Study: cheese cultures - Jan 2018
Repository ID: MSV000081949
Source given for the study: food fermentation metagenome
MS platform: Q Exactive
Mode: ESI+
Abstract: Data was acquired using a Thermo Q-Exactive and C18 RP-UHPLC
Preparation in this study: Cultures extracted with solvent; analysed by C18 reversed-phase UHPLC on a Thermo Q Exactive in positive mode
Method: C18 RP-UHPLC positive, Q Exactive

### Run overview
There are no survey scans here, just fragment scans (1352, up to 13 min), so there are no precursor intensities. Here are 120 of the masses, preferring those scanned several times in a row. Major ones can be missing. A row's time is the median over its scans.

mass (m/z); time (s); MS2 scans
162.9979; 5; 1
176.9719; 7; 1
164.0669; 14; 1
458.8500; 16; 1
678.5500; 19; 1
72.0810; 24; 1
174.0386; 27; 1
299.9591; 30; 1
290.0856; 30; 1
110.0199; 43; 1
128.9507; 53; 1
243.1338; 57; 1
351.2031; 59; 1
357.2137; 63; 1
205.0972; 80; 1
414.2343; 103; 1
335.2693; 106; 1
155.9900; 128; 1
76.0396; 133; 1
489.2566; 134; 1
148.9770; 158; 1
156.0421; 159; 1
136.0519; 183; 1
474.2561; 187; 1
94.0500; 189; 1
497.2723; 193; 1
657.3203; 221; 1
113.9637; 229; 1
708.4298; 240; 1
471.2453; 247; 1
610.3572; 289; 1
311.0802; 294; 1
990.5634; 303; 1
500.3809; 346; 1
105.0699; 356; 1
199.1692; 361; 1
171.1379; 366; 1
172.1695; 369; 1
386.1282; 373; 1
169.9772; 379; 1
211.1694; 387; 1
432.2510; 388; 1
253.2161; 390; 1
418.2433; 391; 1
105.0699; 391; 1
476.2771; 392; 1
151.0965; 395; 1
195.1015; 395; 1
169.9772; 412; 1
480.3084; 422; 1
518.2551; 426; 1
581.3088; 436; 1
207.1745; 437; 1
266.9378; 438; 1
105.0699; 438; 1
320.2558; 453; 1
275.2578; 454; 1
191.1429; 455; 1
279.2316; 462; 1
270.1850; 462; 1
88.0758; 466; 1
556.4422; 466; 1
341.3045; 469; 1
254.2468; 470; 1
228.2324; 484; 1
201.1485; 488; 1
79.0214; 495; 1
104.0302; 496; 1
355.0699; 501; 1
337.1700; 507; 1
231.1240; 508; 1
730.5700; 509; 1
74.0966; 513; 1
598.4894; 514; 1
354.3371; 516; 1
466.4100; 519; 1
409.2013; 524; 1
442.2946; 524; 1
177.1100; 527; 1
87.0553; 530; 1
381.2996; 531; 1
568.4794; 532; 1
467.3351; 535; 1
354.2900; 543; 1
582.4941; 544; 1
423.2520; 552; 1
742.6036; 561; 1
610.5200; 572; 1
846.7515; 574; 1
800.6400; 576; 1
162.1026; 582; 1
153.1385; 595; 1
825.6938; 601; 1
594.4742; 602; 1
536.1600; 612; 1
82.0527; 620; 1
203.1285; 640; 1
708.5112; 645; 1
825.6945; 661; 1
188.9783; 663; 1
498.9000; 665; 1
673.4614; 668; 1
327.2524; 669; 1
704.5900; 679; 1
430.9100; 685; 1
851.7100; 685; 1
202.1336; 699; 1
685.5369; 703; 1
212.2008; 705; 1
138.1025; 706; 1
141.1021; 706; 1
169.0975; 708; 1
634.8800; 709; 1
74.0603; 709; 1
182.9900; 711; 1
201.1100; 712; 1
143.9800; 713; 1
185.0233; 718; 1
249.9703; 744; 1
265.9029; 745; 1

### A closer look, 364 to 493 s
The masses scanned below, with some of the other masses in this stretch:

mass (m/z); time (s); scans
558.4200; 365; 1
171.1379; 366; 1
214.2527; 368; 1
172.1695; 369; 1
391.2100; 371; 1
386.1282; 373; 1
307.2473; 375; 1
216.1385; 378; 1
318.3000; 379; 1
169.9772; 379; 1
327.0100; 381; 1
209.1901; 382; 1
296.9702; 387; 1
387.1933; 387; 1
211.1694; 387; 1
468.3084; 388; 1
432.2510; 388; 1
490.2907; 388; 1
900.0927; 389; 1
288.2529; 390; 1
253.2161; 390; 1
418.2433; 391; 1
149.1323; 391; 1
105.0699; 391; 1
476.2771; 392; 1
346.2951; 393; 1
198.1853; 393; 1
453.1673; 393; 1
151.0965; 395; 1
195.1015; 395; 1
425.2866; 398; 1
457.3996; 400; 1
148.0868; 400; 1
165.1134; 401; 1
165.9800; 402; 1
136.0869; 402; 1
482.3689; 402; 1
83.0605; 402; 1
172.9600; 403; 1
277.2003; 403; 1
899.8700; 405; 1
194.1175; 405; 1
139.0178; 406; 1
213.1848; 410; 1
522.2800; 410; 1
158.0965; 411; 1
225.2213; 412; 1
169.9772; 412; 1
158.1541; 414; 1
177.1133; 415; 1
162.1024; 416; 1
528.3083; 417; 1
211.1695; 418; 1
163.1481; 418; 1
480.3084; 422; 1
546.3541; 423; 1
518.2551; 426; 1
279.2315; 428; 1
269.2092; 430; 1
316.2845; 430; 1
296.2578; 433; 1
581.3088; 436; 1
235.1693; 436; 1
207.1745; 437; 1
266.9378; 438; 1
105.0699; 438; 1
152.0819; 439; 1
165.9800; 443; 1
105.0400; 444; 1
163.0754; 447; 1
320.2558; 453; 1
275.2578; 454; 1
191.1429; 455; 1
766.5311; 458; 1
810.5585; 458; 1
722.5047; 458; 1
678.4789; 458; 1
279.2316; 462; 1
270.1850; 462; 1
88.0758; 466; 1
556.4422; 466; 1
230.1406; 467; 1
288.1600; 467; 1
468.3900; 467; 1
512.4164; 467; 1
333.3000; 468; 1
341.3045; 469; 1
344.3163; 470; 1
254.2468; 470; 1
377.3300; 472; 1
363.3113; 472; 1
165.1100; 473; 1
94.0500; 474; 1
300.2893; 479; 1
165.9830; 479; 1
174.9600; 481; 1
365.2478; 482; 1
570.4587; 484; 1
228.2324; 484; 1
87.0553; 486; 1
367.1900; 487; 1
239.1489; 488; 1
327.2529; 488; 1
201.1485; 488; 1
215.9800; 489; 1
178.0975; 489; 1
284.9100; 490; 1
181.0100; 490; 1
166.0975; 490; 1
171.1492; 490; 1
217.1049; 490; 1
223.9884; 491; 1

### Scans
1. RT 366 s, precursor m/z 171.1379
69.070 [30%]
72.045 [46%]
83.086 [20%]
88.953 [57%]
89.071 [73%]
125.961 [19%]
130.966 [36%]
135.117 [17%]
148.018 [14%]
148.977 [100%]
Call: Fragments: 135.117 C10H15+, 83.086 C6H11+, 69.070 C5H9+. Ion formula C10H19O2+; adduct and structure open. Some main peaks are unassigned, so the spectrum may be mixed.

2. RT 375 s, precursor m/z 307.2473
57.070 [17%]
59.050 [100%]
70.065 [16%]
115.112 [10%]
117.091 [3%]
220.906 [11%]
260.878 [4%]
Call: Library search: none. Formula: undetermined. Small ions: 115.112 C7H15O+, 70.065 C4H8N+, 59.050 C3H7O+, 57.070 C4H9+.

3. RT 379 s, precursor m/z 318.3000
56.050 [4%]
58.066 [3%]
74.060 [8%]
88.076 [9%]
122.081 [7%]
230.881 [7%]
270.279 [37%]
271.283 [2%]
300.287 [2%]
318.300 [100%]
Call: Fragments: 270.279 C17H36NO+, 88.076 C4H10NO+, 74.060 C3H8NO+. [M+H]+ of C18H39NO3; a weak lead is N,N-bis(2-hydroxyethyl)tetradecan-1-amine oxide, CCCCCCCCCCCCCC[N+]([O-])(CCO)CCO or something close to it.

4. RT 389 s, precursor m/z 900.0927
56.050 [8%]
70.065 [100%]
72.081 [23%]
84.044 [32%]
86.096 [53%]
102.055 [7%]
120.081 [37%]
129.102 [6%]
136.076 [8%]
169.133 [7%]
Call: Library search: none. Formula: undetermined. Small ions: 120.081 C8H10N+, 86.096 C5H12N+, 84.044 C4H6NO+, 72.081 C4H10N+, 70.065 C4H8N+.

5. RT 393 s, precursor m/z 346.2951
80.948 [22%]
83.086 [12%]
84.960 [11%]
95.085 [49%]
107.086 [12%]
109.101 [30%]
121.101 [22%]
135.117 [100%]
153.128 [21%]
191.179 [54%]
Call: Peaks explained: 153.128 C10H17O+, 135.117 C10H15+, 121.101 C9H13+, 109.101 C8H13+, 95.085 C7H11+, 83.086 C6H11+. C19H40NO4+; most likely C19H36O4 as [M+NH4]+. No structure assigned.

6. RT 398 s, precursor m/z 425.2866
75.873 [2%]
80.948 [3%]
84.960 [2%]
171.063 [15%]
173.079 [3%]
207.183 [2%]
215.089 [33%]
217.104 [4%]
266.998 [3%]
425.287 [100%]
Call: C22H42NaO6+; most likely C22H42O6 as [M+Na]+. No structure assigned.

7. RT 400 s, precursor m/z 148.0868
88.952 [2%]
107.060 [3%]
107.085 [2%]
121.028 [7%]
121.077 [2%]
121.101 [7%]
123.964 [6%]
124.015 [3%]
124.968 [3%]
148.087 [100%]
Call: Ion formula C8H10N3+; adduct and structure open. A better scan would help confirm this.

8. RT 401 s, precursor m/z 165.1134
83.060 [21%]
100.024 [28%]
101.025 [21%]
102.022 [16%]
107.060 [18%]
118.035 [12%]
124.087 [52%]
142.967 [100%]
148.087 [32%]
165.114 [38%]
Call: Ion formula C8H13N4+; adduct and structure open.

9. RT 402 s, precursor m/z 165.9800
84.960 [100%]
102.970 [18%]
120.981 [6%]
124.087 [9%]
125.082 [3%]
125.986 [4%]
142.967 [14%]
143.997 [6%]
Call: Likely inorganic or metal-containing ion.

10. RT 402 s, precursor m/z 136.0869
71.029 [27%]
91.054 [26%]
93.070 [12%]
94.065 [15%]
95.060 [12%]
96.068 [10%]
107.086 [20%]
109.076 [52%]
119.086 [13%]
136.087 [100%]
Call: Ion formula C7H10N3+; adduct and structure open.

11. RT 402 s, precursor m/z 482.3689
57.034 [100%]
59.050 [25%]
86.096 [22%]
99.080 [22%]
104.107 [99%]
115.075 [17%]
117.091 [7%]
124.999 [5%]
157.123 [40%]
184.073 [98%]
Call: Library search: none. Formula: undetermined. Small ions: 157.123 C9H17O2+, 104.107 C5H14NO+, 99.080 C6H11O+, 59.050 C3H7O+, 57.034 C3H5O+.

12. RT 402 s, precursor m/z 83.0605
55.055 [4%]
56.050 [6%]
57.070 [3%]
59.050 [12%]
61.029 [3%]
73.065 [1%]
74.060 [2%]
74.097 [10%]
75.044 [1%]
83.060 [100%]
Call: Ion formula probably C4H7N2+.

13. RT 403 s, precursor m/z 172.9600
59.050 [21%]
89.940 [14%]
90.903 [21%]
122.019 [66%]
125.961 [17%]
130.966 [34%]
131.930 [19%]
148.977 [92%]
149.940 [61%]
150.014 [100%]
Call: Likely inorganic or metal-containing ion.

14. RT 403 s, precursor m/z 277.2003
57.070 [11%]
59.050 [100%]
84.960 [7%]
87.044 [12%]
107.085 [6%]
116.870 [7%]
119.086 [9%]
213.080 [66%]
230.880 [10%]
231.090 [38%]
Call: Ion formula probably C14H29O5+. A better scan would help confirm this.

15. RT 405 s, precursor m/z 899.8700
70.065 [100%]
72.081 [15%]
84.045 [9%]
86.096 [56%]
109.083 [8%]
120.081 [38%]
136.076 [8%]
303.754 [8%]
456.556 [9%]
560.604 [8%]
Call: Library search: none. Formula: undetermined. Small ions: 120.081 C8H10N+, 86.096 C5H12N+, 84.045 C4H6NO+, 72.081 C4H10N+, 70.065 C4H8N+.

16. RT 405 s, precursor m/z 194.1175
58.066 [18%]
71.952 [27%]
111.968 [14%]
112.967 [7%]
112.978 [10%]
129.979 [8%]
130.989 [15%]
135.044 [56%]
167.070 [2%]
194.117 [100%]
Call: C11H16NO2+; most likely C11H16NO2 as [M]+. No structure assigned.

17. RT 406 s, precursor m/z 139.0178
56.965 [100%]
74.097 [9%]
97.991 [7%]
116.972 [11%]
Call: Likely inorganic or metal-containing ion.

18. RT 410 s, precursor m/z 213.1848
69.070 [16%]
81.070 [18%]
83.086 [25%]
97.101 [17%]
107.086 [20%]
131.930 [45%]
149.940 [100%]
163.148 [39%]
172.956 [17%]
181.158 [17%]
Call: Fragments: 181.158 C12H21O+, 163.148 C12H19+, 107.086 C8H11+, 97.101 C7H13+, 83.086 C6H11+, 81.070 C6H9+. Ion formula C13H25O2+; adduct and structure open. Some main peaks are unassigned, so the spectrum may be mixed.

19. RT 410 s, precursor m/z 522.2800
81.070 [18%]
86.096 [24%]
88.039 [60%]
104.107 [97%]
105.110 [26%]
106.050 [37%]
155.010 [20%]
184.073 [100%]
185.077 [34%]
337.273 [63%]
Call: Assigned ions: 337.273 C21H37O3+, 184.073 C5H15NO4P+, 106.050 C3H8NO3+, 104.107 C5H14NO+, 88.039 C3H6NO2+, 86.096 C5H12N+. A weak lead: LPS 18:2, C24H44NO9P, [M+H]+.

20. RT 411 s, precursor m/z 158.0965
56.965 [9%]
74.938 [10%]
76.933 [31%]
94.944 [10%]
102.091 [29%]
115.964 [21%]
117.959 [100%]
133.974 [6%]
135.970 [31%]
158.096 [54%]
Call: Likely inorganic or metal-containing ion.

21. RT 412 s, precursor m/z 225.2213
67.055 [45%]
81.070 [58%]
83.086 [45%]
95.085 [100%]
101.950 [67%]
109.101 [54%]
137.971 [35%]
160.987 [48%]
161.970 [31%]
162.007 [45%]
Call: Assigned ions: 109.101 C8H13+, 95.085 C7H11+, 81.070 C6H9+, 67.055 C5H7+. C15H29O+; most likely C15H28O as [M+H]+. No structure assigned. Some main peaks are unassigned, so the spectrum may be mixed.

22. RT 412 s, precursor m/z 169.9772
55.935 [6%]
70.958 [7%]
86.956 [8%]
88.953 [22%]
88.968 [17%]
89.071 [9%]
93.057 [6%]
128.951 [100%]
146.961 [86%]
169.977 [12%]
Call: Likely inorganic or metal-containing ion.

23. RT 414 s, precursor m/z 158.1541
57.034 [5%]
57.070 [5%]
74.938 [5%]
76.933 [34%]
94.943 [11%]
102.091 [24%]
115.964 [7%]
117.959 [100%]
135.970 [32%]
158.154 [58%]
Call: Fragment formulas: 102.091 C5H12NO+, 57.070 C4H9+, 57.034 C3H5O+. Ion formula probably C9H20NO+. Some main peaks are unassigned, so the spectrum may be mixed.

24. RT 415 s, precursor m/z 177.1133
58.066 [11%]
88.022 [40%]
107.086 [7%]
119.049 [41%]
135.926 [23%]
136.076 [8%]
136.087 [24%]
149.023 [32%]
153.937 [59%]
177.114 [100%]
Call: Ion formula probably C9H13N4+. Another ion of the same compound would help confirm this.

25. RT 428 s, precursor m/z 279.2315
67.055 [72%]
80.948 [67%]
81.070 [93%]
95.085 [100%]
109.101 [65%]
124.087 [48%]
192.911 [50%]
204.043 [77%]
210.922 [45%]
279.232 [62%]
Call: Peaks explained: 109.101 C8H13+, 95.085 C7H11+, 81.070 C6H9+, 67.055 C5H7+. Ion formula probably C18H31O2+.

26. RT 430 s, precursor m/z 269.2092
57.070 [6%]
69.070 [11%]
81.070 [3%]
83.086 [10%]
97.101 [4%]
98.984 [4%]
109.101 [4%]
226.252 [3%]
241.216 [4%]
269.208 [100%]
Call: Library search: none. Formula: undetermined. Small ions: 109.101 C8H13+, 97.101 C7H13+, 69.070 C5H9+, 57.070 C4H9+.

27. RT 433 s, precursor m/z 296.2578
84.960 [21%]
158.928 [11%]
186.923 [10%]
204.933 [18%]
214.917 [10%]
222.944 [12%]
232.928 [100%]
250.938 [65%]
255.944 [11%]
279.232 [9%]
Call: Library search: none. Formula: undetermined.

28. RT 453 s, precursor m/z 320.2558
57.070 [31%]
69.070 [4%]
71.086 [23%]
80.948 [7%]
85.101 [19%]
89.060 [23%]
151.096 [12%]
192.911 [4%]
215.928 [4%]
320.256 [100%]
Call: Ion formula probably C18H35NNaO2+.

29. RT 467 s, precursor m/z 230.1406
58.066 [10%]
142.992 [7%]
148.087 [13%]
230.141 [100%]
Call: C12H16N5+; most likely C12H15N5 as [M+H]+. No structure assigned. A better scan would help confirm this.

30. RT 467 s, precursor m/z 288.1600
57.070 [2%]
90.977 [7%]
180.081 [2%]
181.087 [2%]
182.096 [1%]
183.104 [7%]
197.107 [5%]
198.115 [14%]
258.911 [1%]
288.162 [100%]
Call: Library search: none. Formula: undetermined. Small ions: 57.070 C4H9+.

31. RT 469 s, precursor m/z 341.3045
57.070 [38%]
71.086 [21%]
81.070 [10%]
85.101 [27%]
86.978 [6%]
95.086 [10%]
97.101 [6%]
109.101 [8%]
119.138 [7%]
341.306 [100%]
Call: A weak lead: MG 18:0, C21H42O4, [M+H-H2O]+.

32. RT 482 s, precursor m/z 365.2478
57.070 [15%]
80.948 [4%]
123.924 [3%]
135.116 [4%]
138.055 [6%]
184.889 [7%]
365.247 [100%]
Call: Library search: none. Formula: undetermined. Small ions: 138.055 C7H8NO2+, 135.116 C10H15+, 57.070 C4H9+.

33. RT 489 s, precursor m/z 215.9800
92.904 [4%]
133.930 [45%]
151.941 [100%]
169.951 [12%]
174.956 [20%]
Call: Likely inorganic or metal-containing ion.

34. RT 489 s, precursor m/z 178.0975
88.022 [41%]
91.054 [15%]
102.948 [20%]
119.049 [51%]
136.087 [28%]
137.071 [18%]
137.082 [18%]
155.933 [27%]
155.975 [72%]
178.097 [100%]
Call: Ion formula probably C9H12N3O+. This spectrum alone may not be enough to confirm it.

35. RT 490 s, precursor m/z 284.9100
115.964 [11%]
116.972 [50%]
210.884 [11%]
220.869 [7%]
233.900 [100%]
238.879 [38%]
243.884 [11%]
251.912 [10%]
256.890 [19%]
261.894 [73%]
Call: Likely inorganic or metal-containing ion.

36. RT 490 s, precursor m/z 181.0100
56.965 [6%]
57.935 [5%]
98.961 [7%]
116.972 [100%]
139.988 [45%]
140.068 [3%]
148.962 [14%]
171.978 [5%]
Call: Likely inorganic or metal-containing ion.

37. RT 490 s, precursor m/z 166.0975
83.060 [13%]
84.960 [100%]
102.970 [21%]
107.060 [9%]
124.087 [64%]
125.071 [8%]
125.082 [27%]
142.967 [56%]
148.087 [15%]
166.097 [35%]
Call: Assigned product ions: 148.087 C8H10N3+, 124.087 C6H10N3+, 83.060 C4H7N2+. Ion formula probably C8H12N3O+. Some main peaks are unassigned, so the spectrum may be mixed.

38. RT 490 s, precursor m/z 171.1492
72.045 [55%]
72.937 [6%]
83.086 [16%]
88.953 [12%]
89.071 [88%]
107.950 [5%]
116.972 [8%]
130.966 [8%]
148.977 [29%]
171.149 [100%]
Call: [M+H]+ of C9H18N2O; best candidate, uncertain: 3-Cyclohexyl-1,1-dimethylurea, CN(C)C(=O)NC1CCCCC1.
Possible structures for C9H18N2O [M+H]+ (probability):
- 0.58 3-Cyclohexyl-1,1-dimethylurea, CN(C)C(=O)NC1CCCCC1
- 0.42 not listed

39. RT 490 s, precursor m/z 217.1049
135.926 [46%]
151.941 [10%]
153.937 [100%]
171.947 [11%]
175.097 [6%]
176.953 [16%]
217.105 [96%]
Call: Likely inorganic or metal-containing ion.

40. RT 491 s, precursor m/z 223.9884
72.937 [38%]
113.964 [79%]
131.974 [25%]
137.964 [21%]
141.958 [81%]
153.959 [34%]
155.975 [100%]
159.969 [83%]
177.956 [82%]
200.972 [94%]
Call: Likely inorganic or metal-containing ion.

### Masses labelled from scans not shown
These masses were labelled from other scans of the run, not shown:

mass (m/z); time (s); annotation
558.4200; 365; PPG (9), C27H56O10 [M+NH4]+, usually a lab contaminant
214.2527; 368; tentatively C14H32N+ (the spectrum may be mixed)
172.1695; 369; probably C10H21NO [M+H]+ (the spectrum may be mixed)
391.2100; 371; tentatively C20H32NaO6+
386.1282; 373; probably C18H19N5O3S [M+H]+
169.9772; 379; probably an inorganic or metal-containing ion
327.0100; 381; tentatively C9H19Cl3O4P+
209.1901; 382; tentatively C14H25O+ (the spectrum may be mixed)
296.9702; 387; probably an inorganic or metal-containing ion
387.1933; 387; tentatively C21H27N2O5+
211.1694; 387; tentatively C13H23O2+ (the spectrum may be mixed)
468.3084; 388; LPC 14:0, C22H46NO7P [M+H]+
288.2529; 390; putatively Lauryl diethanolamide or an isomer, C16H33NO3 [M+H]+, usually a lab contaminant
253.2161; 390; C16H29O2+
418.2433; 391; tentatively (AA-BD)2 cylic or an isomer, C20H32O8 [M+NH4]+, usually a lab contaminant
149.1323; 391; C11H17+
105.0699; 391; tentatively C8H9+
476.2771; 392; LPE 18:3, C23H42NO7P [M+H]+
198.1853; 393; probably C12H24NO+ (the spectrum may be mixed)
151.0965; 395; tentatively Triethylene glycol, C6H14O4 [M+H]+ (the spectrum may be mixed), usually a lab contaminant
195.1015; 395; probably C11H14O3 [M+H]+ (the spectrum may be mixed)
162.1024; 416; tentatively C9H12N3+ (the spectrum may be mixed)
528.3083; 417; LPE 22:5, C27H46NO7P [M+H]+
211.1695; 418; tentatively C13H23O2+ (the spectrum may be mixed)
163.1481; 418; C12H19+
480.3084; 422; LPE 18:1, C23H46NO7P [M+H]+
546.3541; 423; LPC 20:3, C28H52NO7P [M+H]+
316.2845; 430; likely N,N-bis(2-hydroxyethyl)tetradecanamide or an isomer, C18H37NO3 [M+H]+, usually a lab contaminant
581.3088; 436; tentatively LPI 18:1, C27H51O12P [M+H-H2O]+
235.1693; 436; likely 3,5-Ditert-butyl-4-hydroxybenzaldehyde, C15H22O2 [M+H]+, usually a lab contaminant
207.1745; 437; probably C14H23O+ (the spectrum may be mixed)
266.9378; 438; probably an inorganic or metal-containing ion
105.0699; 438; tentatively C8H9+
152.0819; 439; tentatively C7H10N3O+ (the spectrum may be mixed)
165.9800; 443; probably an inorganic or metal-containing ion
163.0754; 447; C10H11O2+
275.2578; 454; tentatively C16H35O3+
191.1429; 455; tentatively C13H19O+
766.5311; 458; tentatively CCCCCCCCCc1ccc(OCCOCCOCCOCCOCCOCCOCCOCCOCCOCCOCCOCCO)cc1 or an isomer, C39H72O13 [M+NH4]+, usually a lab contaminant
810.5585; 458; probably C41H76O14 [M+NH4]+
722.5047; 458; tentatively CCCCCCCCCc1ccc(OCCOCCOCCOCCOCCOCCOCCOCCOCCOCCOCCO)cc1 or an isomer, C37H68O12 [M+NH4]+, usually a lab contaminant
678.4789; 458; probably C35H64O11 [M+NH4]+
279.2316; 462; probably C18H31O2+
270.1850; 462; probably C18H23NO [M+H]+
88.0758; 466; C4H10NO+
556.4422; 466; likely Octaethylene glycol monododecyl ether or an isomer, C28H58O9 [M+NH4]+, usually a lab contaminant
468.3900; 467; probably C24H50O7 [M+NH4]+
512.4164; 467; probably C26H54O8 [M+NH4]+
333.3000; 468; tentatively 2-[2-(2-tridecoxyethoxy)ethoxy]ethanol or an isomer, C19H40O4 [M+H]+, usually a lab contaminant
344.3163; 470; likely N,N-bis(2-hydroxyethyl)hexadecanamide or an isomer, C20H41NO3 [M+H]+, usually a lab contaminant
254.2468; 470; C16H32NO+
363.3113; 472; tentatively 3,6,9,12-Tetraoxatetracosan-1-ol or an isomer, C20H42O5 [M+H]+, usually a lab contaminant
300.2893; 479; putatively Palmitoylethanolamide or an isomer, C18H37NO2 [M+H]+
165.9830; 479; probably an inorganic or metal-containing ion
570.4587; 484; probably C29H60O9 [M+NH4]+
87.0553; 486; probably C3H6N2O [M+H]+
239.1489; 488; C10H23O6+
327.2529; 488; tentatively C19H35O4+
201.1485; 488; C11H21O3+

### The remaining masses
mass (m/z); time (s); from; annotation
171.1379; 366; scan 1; probably C10H19O2+ (the spectrum may be mixed)
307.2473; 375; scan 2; no label
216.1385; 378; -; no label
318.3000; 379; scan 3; tentatively N,N-bis(2-hydroxyethyl)tetradecan-1-amine oxide or an isomer, C18H39NO3 [M+H]+, usually a lab contaminant
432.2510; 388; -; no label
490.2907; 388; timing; probably [M+Na]+ of the molecule that gives 468.3084 (LPC 14:0)
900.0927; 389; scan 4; no label
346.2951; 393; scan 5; probably C19H36O4 [M+NH4]+
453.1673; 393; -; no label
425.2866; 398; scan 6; probably C22H42O6 [M+Na]+
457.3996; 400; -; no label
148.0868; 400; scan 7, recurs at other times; probably C8H10N3+ (perhaps background, or a peak's tail)
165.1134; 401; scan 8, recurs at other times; probably C8H13N4+ (perhaps background, or a peak's tail)
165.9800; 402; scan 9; probably an inorganic or metal-containing ion
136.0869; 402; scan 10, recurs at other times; probably C7H10N3+ (perhaps background, or a peak's tail)
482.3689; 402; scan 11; no label
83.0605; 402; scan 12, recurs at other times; tentatively C4H7N2+ (perhaps background, or a peak's tail)
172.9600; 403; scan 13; probably an inorganic or metal-containing ion
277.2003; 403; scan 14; tentatively C14H29O5+
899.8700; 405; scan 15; no label
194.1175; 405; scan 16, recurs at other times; probably C11H16NO2 [M]+ (perhaps background, or a peak's tail)
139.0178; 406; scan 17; probably an inorganic or metal-containing ion
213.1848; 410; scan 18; probably C13H25O2+ (the spectrum may be mixed)
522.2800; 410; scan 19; tentatively LPS 18:2, C24H44NO9P [M+H]+
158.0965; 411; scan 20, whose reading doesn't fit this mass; no label
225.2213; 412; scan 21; probably C15H28O [M+H]+ (the spectrum may be mixed)
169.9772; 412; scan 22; probably an inorganic or metal-containing ion
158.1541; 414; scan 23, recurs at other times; tentatively C9H20NO+ (the spectrum may be mixed) (perhaps background, or a peak's tail)
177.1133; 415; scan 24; tentatively C9H13N4+
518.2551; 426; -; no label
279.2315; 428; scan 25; tentatively C18H31O2+
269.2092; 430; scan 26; no label
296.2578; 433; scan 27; no label
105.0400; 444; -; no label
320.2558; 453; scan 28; tentatively C18H35NNaO2+
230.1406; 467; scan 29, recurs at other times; probably C12H15N5 [M+H]+ (perhaps background, or a peak's tail)
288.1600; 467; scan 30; no label
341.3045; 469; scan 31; tentatively MG 18:0, C21H42O4 [M+H-H2O]+
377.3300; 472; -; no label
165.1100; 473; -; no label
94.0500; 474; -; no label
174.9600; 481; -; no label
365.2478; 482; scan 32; no label
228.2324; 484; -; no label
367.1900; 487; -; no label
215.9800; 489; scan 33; probably an inorganic or metal-containing ion
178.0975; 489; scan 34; tentatively C9H12N3O+
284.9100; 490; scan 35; probably an inorganic or metal-containing ion
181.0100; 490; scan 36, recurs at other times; probably an inorganic or metal-containing ion (perhaps background, or a peak's tail)
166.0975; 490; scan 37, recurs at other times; tentatively C8H12N3O+ (the spectrum may be mixed) (perhaps background, or a peak's tail)
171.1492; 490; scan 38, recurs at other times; tentatively 3-Cyclohexyl-1,1-dimethylurea, C9H18N2O [M+H]+ (perhaps background, or a peak's tail)
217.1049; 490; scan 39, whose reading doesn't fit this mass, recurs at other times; no label (perhaps background, or a peak's tail)
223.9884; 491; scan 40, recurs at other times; probably an inorganic or metal-containing ion (perhaps background, or a peak's tail)

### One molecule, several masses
- At 388 s, 2 masses probably come from one molecule, LPC 14:0 (C22H46NO7P): 468.3084 [M+H]+ and 490.2907 [M+Na]+.